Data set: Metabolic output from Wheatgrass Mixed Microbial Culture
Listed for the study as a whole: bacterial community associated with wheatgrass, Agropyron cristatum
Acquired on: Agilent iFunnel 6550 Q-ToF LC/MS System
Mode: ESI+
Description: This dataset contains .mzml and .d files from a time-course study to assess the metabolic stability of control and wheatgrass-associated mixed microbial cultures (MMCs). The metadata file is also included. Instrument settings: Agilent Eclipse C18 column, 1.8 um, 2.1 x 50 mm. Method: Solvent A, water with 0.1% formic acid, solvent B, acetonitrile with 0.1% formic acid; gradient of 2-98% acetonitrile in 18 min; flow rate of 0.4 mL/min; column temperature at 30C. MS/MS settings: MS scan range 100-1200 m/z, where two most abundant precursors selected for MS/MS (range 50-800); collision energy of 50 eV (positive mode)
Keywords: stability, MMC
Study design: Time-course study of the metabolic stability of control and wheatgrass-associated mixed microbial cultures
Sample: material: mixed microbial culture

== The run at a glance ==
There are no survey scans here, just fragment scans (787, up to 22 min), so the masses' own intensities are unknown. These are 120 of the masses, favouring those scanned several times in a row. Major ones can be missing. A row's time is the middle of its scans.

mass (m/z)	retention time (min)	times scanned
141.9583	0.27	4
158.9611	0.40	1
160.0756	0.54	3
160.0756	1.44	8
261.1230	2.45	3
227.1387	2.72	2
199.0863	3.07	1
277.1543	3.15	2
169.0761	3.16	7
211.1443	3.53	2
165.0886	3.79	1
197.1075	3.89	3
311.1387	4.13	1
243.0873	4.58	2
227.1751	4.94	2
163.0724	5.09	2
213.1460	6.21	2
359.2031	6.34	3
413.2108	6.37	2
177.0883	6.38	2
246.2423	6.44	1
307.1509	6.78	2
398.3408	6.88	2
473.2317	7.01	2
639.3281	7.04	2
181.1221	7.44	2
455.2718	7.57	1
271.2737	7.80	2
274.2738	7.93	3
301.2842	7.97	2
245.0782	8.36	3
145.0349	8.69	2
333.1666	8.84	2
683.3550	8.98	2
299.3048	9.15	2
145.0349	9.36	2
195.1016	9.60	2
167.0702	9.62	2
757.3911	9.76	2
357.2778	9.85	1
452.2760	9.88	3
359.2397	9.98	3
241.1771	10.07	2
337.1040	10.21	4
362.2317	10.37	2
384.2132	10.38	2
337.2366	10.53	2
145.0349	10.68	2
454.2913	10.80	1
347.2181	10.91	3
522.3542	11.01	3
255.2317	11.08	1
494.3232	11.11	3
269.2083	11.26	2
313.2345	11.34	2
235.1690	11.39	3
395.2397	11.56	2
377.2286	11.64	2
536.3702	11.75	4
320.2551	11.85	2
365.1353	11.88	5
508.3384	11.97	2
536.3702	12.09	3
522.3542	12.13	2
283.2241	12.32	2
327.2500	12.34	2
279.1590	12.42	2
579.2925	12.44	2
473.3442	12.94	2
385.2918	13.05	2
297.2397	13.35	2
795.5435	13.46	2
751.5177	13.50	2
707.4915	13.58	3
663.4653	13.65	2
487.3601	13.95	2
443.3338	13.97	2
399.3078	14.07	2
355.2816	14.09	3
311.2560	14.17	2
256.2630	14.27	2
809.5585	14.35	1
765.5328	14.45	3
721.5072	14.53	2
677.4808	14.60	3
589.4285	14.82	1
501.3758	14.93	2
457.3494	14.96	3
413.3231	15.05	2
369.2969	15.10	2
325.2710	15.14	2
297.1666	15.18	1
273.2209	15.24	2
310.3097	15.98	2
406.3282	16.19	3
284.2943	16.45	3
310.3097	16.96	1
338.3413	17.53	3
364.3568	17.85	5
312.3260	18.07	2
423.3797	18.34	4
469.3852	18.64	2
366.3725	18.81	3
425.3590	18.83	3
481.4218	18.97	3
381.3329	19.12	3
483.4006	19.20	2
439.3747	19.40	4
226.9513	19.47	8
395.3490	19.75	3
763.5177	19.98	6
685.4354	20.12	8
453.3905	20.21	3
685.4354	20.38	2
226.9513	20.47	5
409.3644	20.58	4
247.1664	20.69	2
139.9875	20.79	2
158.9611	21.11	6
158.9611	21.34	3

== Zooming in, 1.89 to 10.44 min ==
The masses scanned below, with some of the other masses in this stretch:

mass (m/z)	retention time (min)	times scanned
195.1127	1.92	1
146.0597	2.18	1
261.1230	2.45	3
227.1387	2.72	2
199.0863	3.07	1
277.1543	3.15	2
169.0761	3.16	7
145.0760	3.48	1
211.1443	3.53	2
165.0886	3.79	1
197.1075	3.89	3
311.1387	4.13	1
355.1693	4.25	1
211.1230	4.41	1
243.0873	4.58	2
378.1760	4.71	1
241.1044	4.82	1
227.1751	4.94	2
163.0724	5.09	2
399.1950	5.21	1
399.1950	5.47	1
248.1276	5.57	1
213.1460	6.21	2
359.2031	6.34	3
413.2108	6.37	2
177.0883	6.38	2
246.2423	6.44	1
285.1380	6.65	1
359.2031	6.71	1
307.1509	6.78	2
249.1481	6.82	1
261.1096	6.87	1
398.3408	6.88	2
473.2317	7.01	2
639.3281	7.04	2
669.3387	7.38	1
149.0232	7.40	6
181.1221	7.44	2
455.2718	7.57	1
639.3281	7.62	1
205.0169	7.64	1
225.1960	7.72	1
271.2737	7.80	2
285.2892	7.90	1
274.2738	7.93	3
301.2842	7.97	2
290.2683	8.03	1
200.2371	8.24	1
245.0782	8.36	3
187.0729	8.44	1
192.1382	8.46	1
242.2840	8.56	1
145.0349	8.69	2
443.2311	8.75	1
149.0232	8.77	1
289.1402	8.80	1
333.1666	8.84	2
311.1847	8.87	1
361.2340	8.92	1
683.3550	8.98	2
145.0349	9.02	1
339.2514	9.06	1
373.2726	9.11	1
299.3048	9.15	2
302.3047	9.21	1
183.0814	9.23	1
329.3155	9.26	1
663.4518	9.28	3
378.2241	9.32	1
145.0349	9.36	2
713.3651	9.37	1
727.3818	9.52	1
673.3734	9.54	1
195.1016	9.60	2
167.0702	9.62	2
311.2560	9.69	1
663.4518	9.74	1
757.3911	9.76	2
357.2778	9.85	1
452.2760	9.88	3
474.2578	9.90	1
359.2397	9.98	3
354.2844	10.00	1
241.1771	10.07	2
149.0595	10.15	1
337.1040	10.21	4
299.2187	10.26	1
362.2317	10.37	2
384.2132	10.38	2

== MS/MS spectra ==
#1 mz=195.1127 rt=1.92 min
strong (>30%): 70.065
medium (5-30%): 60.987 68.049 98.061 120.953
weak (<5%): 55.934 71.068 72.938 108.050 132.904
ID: Composition C10H15N2O2+; not identified further. Confidence 0.99.
Assigned peaks: 98.061 C5H8NO+ (loss of C5H7NO) | 70.065 C4H8N+ | 68.049 C4H6N+

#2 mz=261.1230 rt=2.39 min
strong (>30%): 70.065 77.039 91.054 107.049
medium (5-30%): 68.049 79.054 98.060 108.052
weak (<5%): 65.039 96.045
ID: cyclo(tyrosyl-prolyl), O=C1NC(Cc2ccc(O)cc2)C(=O)N2CCCC12 or a close isomer (C14H16N2O3, [M+H]+). Confidence 0.92.
Assigned peaks: 107.049 C7H7O+ | 98.060 C5H8NO+ | 96.045 C5H6NO+ | 91.054 C7H7+ | 79.054 C6H7+ | 77.039 C6H5+ | 70.065 C4H8N+ | 68.049 C4H6N+ | 65.039 C5H5+

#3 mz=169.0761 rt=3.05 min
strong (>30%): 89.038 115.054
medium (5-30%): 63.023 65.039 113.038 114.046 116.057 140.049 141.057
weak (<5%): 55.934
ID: Level 3: C11H8N2 | [M+H]+ | Norharman or isomer | c1ccc2c(c1)[nH]c1cnccc12.
Assigned peaks: 140.049 C10H6N+ (loss of CH3N) | 115.054 C9H7+ (loss of C2H2N2) | 114.046 C9H6+• | 89.038 C7H5+ (loss of C4H4N2) | 63.023 C5H3+

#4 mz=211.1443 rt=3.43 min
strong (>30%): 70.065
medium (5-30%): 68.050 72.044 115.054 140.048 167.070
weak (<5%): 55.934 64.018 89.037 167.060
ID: Composition C11H19N2O2+; not identified further. Confidence 0.99.
Assigned peaks: 115.054 C9H7+ | 72.044 C3H6NO+ | 70.065 C4H8N+ | 68.050 C4H6N+
Ranked candidates for C11H18N2O2 [M+H]+: Cyclo(proline-leucine), CC(C)CC1NC(=O)C2CCCN2C1=O (22%) | none of these (78%)

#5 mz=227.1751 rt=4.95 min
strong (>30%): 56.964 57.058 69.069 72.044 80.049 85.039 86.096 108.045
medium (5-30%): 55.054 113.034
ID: Ion C12H23N2O2+, likely [M+H]+ of C12H22N2O2; structure open. Confidence 0.93. Likely class: Carboxylic acids and derivatives.
Assigned peaks: 113.034 C4H5N2O2+ | 86.096 C5H12N+ | 85.039 C3H5N2O+ | 80.049 C5H6N+ | 72.044 C3H6NO+ | 69.069 C5H9+ | 55.054 C4H7+

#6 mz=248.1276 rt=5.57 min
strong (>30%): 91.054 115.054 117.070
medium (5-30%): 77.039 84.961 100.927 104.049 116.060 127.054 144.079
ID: Ion C14H18NO3+, likely [M+H]+ of C14H17NO3; structure open. Confidence 0.93.
Assigned peaks: 127.054 C10H7+ | 117.070 C9H9+ | 115.054 C9H7+ | 104.049 C7H6N+ | 91.054 C7H7+ | 77.039 C6H5+

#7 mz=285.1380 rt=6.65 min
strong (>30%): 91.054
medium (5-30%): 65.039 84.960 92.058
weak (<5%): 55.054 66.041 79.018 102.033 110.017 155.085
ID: Ion C20H17N2+, likely [M+H]+ of C20H16N2; structure open. Confidence 0.70.
Assigned peaks: 102.033 C7H4N+ | 91.054 C7H7+ | 65.039 C5H5+
Ranked candidates for C20H16N2 [M+H]+: 1-benzyl-2-phenylbenzimidazole, c1ccc(Cn2c(-c3ccccc3)nc3ccccc32)cc1 (19%) | N-benzylacridin-9-amine, c1ccc(CNc2c3ccccc3nc3ccccc23)cc1 (4%) | none of these (77%)

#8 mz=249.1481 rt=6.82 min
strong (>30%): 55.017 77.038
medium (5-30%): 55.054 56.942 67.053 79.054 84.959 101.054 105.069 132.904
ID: Composition C15H21O3+; not identified further. Confidence 0.99.
Assigned peaks: 105.069 C8H9+ | 79.054 C6H7+ | 77.038 C6H5+ | 67.053 C5H7+ | 55.054 C4H7+ | 55.017 C3H3O+

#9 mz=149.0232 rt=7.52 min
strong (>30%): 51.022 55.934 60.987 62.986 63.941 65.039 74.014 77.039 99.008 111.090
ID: Best ion formula, uncertain: C8H5O3+. Much of the strong signal is not assigned to this ion.

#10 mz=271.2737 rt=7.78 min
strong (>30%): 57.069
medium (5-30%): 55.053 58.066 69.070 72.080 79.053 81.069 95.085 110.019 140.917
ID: Ion C16H35N2O+, likely [M+H]+ of C16H34N2O; structure open. Confidence 0.90.
Assigned peaks: 95.085 C7H11+ | 81.069 C6H9+ | 79.053 C6H7+ | 72.080 C4H10N+ | 69.070 C5H9+ | 58.066 C3H8N+ | 57.069 C4H9+ | 55.053 C4H7+

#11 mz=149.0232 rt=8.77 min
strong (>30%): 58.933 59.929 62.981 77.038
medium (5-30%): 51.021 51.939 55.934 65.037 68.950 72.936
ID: Composition C8H5O3+; not identified further. Much of the strong signal is not assigned to this ion.

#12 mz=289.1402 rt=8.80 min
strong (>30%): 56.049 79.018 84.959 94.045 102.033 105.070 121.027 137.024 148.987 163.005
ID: By mass alone: 105.070 C8H9+, 79.018 C5H3O+, 56.049 C3H6N+.

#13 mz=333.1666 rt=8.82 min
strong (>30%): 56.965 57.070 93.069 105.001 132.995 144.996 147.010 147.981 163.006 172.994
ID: Best ion formula, uncertain: C15H21N6O3+. A better scan would help confirm this. Much of the strong signal is not assigned to this ion.

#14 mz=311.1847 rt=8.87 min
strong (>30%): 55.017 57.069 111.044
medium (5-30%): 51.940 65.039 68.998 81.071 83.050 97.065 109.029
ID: Best ion formula, uncertain: C17H27O5+. Confidence 0.83.
Assigned peaks: 111.044 C6H7O2+ | 109.029 C6H5O2+ | 97.065 C6H9O+ | 83.050 C5H7O+ | 81.071 C6H9+ | 65.039 C5H5+ | 57.069 C4H9+ | 55.017 C3H3O+

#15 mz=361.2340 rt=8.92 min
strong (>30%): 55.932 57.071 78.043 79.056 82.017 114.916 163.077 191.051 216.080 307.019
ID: Not annotated.

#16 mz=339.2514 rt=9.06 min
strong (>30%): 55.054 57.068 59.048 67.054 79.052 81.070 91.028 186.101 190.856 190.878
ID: By mass alone: 91.028 C5H3N2+, 81.070 C6H9+, 67.054 C5H7+, 55.054 C4H7+.

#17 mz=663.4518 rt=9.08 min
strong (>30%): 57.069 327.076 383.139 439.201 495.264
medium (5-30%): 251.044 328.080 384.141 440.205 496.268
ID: Likely Tris(2,4-di-tert-butylphenyl)phosphate, CC(C)(C)c1ccc(OP(=O)(Oc2ccc(C(C)(C)C)cc2C(C)(C)C)Oc2ccc(C(C)(C)C)cc2C(C)(C)C)c(C(C)(C)C)c1 or a close isomer (C42H63O4P, [M+H]+). Confidence 0.75.
Assigned peaks: 495.264 C30H40O4P+ | 439.201 C26H32O4P+ | 383.139 C22H24O4P+ | 327.076 C18H16O4P+ | 57.069 C4H9+
Ranked candidates for C42H63O4P [M+H]+: Tris(2,4-di-tert-butylphenyl)phosphate, CC(C)(C)c1ccc(OP(=O)(Oc2ccc(C(C)(C)C)cc2C(C)(C)C)Oc2ccc(C(C)(C)C)cc2C(C)(C)C)c(C(C)(C)C)c1 (40%) | tris(3,5-ditert-butylphenyl) phosphate, CC(C)(C)c1cc(OP(=O)(Oc2cc(C(C)(C)C)cc(C(C)(C)C)c2)Oc2cc(C(C)(C)C)cc(C(C)(C)C)c2)cc(C(C)(C)C)c1 (3%) | none of these (57%)

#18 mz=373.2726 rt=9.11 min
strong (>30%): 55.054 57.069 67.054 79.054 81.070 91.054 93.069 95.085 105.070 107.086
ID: Best ion formula, uncertain: C24H37O3+. Confidence 0.86.
Assigned peaks: 107.086 C8H11+ | 105.070 C8H9+ | 95.085 C7H11+ | 93.069 C7H9+ | 91.054 C7H7+ | 81.070 C6H9+ | 79.054 C6H7+ | 67.054 C5H7+ | 57.069 C4H9+ | 55.054 C4H7+

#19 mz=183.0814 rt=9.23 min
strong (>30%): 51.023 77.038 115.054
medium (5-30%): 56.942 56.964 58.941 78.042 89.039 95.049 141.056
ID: Ion C13H11O+, likely [M+H]+ of C13H10O; structure open. Confidence 0.82.
Assigned peaks: 115.054 C9H7+ (loss of C4H4O) | 95.049 C6H7O+ (loss of C7H4) | 89.039 C7H5+ (loss of C6H6O) | 77.038 C6H5+ | 51.023 C4H3+
Ranked candidates for C13H10O [M+H]+: Benzophenone, O=C(c1ccccc1)c1ccccc1 (21%) | none of these (79%)

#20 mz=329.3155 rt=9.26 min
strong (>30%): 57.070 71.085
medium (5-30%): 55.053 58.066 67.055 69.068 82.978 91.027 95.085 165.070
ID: Ion C19H41N2O2+, likely [M+H]+ of C19H40N2O2; structure open. Confidence 0.76. Likely class: Fatty Acyls.
Assigned peaks: 95.085 C7H11+ | 71.085 C5H11+ | 67.055 C5H7+ | 57.070 C4H9+ | 55.053 C4H7+
Ranked candidates for C19H40N2O2 [M+H]+: N,N-dimethyl-3-(tetradecanoylamino)propan-1-amine oxide, CCCCCCCCCCCCCC(=O)NCCC[N+](C)(C)[O-] (53%) | none of these (47%)

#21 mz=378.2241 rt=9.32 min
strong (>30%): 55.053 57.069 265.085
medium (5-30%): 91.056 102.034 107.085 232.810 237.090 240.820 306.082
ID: [M+H]+ of C19H30F3NO3; best candidate, uncertain: Amiselimod, CCCCCCCOc1ccc(CCC(N)(CO)CO)cc1C(F)(F)F. Much of the strong signal is not assigned to this ion.

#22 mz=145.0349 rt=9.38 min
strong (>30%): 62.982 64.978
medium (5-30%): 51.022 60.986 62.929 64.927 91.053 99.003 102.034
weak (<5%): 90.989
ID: By mass alone: 51.022 C4H3+.

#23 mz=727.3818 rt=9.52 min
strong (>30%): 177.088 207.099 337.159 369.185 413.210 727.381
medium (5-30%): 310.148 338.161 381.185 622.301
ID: Best ion formula, uncertain: C27H52N12NaO10+. Confidence 0.52.
Assigned peaks: 727.381 C27H52N12NaO10+ (precursor) | 622.301 C23H41N11NaO8+
Ranked candidates for C27H52N12O10 [M+Na]+: COCN(COC)c1nc(N(COC)COC)nc(N(COC)CN(COC)c2nc(N(COC)COC)nc(N(COC)COC)n2)n1 (46%) | none of these (54%)

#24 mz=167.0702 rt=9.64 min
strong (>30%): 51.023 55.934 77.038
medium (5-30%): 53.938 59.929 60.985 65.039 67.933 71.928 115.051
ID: Ion C9H11O3+, likely [M+H]+ of C9H10O3; structure open. Much of the strong signal is not assigned to this ion.

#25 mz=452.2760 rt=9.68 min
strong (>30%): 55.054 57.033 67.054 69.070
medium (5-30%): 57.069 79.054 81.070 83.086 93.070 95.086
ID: Best ion formula, uncertain: C21H43NO7P+. Confidence 0.75.
Assigned peaks: 95.086 C7H11+ | 93.070 C7H9+ | 83.086 C6H11+ | 81.070 C6H9+ | 79.054 C6H7+ | 69.070 C5H9+ | 67.054 C5H7+ | 57.069 C4H9+ | 57.033 C3H5O+ | 55.054 C4H7+

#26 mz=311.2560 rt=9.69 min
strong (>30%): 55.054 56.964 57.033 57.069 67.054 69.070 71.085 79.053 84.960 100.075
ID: By mass alone: 100.075 C5H10NO+, 71.085 C5H11+, 69.070 C5H9+, 67.054 C5H7+, 57.033 C3H5O+, 55.054 C4H7+.

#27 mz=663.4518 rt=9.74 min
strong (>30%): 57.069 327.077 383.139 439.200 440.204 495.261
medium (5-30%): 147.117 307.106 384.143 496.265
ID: Likely Tris(2,4-di-tert-butylphenyl)phosphate, CC(C)(C)c1ccc(OP(=O)(Oc2ccc(C(C)(C)C)cc2C(C)(C)C)Oc2ccc(C(C)(C)C)cc2C(C)(C)C)c(C(C)(C)C)c1 or a close isomer (C42H63O4P, [M+H]+).

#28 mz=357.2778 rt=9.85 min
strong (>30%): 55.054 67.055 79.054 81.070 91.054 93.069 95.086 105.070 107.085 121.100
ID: Best ion formula, uncertain: C24H37O2+. Confidence 0.56.
Assigned peaks: 121.100 C9H13+ | 107.085 C8H11+ | 105.070 C8H9+ | 93.069 C7H9+ | 91.054 C7H7+ | 81.070 C6H9+ | 79.054 C6H7+ | 67.055 C5H7+ | 55.054 C4H7+

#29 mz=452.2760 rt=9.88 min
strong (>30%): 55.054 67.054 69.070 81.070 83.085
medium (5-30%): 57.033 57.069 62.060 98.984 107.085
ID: Ion C21H43NO7P+, likely [M+H]+ of C21H42NO7P; structure open. Confidence 0.74.
Assigned peaks: 107.085 C8H11+ | 98.984 H4O4P+ | 83.085 C6H11+ | 81.070 C6H9+ | 69.070 C5H9+ | 67.054 C5H7+ | 62.060 C2H8NO+ | 57.069 C4H9+ | 57.033 C3H5O+ | 55.054 C4H7+

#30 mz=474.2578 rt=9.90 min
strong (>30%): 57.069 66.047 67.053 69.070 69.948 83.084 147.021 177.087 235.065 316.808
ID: Comes out with scan 29, and together they fit one molecule, C21H42NO7P, as [M+H]+ there and [M+Na]+ here. That would make the ion C21H42NNaO7P+.

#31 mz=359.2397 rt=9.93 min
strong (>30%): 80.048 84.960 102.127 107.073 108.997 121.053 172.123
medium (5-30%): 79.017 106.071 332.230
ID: By mass alone: 102.127 C6H16N+.

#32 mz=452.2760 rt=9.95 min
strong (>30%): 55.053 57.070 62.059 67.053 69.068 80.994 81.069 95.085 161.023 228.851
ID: Best ion formula, uncertain: C21H43NO7P+. A better scan would help confirm this.

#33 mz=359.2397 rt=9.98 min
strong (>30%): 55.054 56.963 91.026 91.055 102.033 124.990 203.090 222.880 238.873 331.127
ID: By mass alone: 102.033 C7H4N+, 91.055 C7H7+, 55.054 C4H7+.

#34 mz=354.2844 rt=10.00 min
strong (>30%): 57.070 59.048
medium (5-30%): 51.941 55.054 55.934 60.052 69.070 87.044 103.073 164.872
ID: Best ion formula, uncertain: C17H40NO6+. Confidence 0.58.
Assigned peaks: 87.044 C4H7O2+ | 69.070 C5H9+ | 59.048 C3H7O+ | 57.070 C4H9+ | 55.054 C4H7+

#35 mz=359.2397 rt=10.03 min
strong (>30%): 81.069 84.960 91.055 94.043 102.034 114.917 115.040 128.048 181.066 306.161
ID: By mass alone: 102.034 C7H4N+, 91.055 C7H7+.

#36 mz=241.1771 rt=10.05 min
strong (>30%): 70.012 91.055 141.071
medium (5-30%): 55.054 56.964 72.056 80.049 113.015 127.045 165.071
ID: By mass alone: 72.056 C2H6N3+.

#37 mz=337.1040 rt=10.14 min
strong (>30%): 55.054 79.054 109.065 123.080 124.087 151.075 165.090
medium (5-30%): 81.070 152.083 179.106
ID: By mass alone: 109.065 C7H9O+, 81.070 C6H9+, 79.054 C6H7+, 55.054 C4H7+.

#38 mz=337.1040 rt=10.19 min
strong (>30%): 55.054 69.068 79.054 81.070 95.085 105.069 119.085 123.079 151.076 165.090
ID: Best ion formula, uncertain: C18H18NaO5+. This spectrum alone may not be enough to confirm it. Confidence 0.72.
Assigned peaks: 165.090 C10H13O2+ | 151.076 C9H11O2+ | 123.079 C6H12NaO+ | 119.085 C9H11+ | 105.069 C8H9+ | 95.085 C7H11+ | 81.070 C6H9+ | 79.054 C6H7+ | 55.054 C4H7+

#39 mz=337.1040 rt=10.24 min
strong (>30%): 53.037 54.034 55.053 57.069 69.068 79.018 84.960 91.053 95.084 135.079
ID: Best ion formula, uncertain: C18H18NaO5+.

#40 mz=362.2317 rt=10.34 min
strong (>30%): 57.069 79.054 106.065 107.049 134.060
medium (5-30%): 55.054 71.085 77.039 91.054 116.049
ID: Best ion formula, uncertain: C21H32NO4+. A better scan would help confirm this. Confidence 0.76.
Assigned peaks: 134.060 C8H8NO+ | 116.049 C8H6N+ | 107.049 C7H7O+ | 106.065 C7H8N+ | 91.054 C7H7+ | 79.054 C6H7+ | 77.039 C6H5+ | 71.085 C5H11+ | 57.069 C4H9+ | 55.054 C4H7+

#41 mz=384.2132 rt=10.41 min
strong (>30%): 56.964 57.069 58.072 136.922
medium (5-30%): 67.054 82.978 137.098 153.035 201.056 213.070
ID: Best ion formula, uncertain: C21H31NNaO4+. Another ion of the same compound would help confirm this. Much of the strong signal is not assigned to this ion.

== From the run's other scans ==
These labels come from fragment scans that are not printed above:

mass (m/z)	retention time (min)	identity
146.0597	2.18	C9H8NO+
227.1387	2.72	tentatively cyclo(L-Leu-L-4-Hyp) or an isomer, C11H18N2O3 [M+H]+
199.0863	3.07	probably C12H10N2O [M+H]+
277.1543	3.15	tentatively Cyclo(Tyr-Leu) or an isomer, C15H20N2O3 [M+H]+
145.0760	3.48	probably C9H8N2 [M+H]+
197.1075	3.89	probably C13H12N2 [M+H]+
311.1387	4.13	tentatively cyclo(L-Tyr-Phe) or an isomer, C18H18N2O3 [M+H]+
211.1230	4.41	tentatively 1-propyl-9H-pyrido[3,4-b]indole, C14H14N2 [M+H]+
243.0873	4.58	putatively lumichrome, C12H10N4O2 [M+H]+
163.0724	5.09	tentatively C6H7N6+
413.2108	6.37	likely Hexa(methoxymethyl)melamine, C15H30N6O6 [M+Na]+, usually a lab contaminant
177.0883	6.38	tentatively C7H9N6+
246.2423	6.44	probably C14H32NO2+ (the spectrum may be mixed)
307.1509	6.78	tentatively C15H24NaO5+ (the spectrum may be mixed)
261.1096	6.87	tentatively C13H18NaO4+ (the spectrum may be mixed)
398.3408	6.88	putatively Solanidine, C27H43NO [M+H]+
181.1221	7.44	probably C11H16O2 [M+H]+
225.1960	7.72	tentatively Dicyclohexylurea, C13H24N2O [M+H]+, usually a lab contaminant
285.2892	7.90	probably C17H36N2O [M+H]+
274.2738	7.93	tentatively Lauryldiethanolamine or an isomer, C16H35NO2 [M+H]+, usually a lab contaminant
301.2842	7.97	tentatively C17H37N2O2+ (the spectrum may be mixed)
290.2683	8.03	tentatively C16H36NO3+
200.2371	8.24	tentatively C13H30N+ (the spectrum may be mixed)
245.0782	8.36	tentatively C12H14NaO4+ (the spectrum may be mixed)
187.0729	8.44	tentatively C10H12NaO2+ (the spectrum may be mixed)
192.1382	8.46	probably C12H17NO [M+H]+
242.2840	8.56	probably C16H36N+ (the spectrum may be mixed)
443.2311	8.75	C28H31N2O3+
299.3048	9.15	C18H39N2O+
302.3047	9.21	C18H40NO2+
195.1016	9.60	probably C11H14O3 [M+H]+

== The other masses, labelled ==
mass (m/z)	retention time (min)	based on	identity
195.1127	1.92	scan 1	C10H15N2O2+
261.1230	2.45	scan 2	cyclo(tyrosyl-prolyl) or an isomer, C14H16N2O3 [M+H]+
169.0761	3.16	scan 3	tentatively Norharman or an isomer, C11H8N2 [M+H]+
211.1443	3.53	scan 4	C11H19N2O2+
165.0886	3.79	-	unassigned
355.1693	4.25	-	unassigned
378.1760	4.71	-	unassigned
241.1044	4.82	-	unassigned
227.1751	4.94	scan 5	probably C12H22N2O2 [M+H]+
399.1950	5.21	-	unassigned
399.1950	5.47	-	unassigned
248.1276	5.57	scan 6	probably C14H17NO3 [M+H]+
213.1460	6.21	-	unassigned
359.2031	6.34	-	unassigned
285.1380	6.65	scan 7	probably C20H16N2 [M+H]+
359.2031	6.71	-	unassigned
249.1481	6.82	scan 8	C15H21O3+
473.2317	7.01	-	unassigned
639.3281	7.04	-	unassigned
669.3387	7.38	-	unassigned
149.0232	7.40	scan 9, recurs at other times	tentatively C8H5O3+ (the spectrum may be mixed) (perhaps background, or a peak's tail)
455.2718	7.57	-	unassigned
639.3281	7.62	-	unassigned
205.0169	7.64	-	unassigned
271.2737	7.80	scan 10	probably C16H34N2O [M+H]+
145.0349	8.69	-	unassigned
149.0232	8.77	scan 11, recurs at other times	probably C8H5O3+ (the spectrum may be mixed) (perhaps background, or a peak's tail)
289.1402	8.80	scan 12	unassigned
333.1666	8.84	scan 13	tentatively C15H21N6O3+ (the spectrum may be mixed)
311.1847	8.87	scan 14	tentatively C17H27O5+
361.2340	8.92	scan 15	unassigned
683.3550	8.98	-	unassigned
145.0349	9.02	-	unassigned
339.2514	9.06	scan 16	unassigned
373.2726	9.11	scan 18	tentatively C24H37O3+
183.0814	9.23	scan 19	probably C13H10O [M+H]+
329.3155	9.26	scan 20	probably C19H40N2O2 [M+H]+
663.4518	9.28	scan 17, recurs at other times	likely Tris(2,4-di-tert-butylphenyl)phosphate or an isomer, C42H63O4P [M+H]+, usually a lab contaminant (perhaps background, or a peak's tail)
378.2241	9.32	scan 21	tentatively Amiselimod, C19H30F3NO3 [M+H]+ (the spectrum may be mixed)
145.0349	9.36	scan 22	unassigned
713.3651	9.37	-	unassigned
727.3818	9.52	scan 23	tentatively C27H52N12NaO10+
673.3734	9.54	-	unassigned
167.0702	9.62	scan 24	probably C9H10O3 [M+H]+ (the spectrum may be mixed)
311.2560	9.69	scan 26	unassigned
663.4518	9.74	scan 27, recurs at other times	likely Tris(2,4-di-tert-butylphenyl)phosphate or an isomer, C42H63O4P [M+H]+, usually a lab contaminant (perhaps background, or a peak's tail)
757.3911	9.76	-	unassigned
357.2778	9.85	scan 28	tentatively C24H37O2+
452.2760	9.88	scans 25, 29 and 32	probably C21H42NO7P [M+H]+
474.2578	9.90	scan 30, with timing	probably [M+Na]+ of the molecule that gives 452.2760 (C21H42NO7P)
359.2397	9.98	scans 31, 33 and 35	unassigned
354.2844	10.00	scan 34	tentatively C17H40NO6+
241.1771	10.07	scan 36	unassigned
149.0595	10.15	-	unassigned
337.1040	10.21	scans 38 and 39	tentatively C18H18NaO5+
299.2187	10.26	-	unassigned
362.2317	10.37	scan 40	tentatively C21H32NO4+
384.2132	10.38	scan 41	tentatively C21H31NNaO4+ (the spectrum may be mixed)

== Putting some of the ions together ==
- At 9.88 min, 2 masses probably come from one molecule, C21H42NO7P: 452.2760 [M+H]+ and 474.2578 [M+Na]+.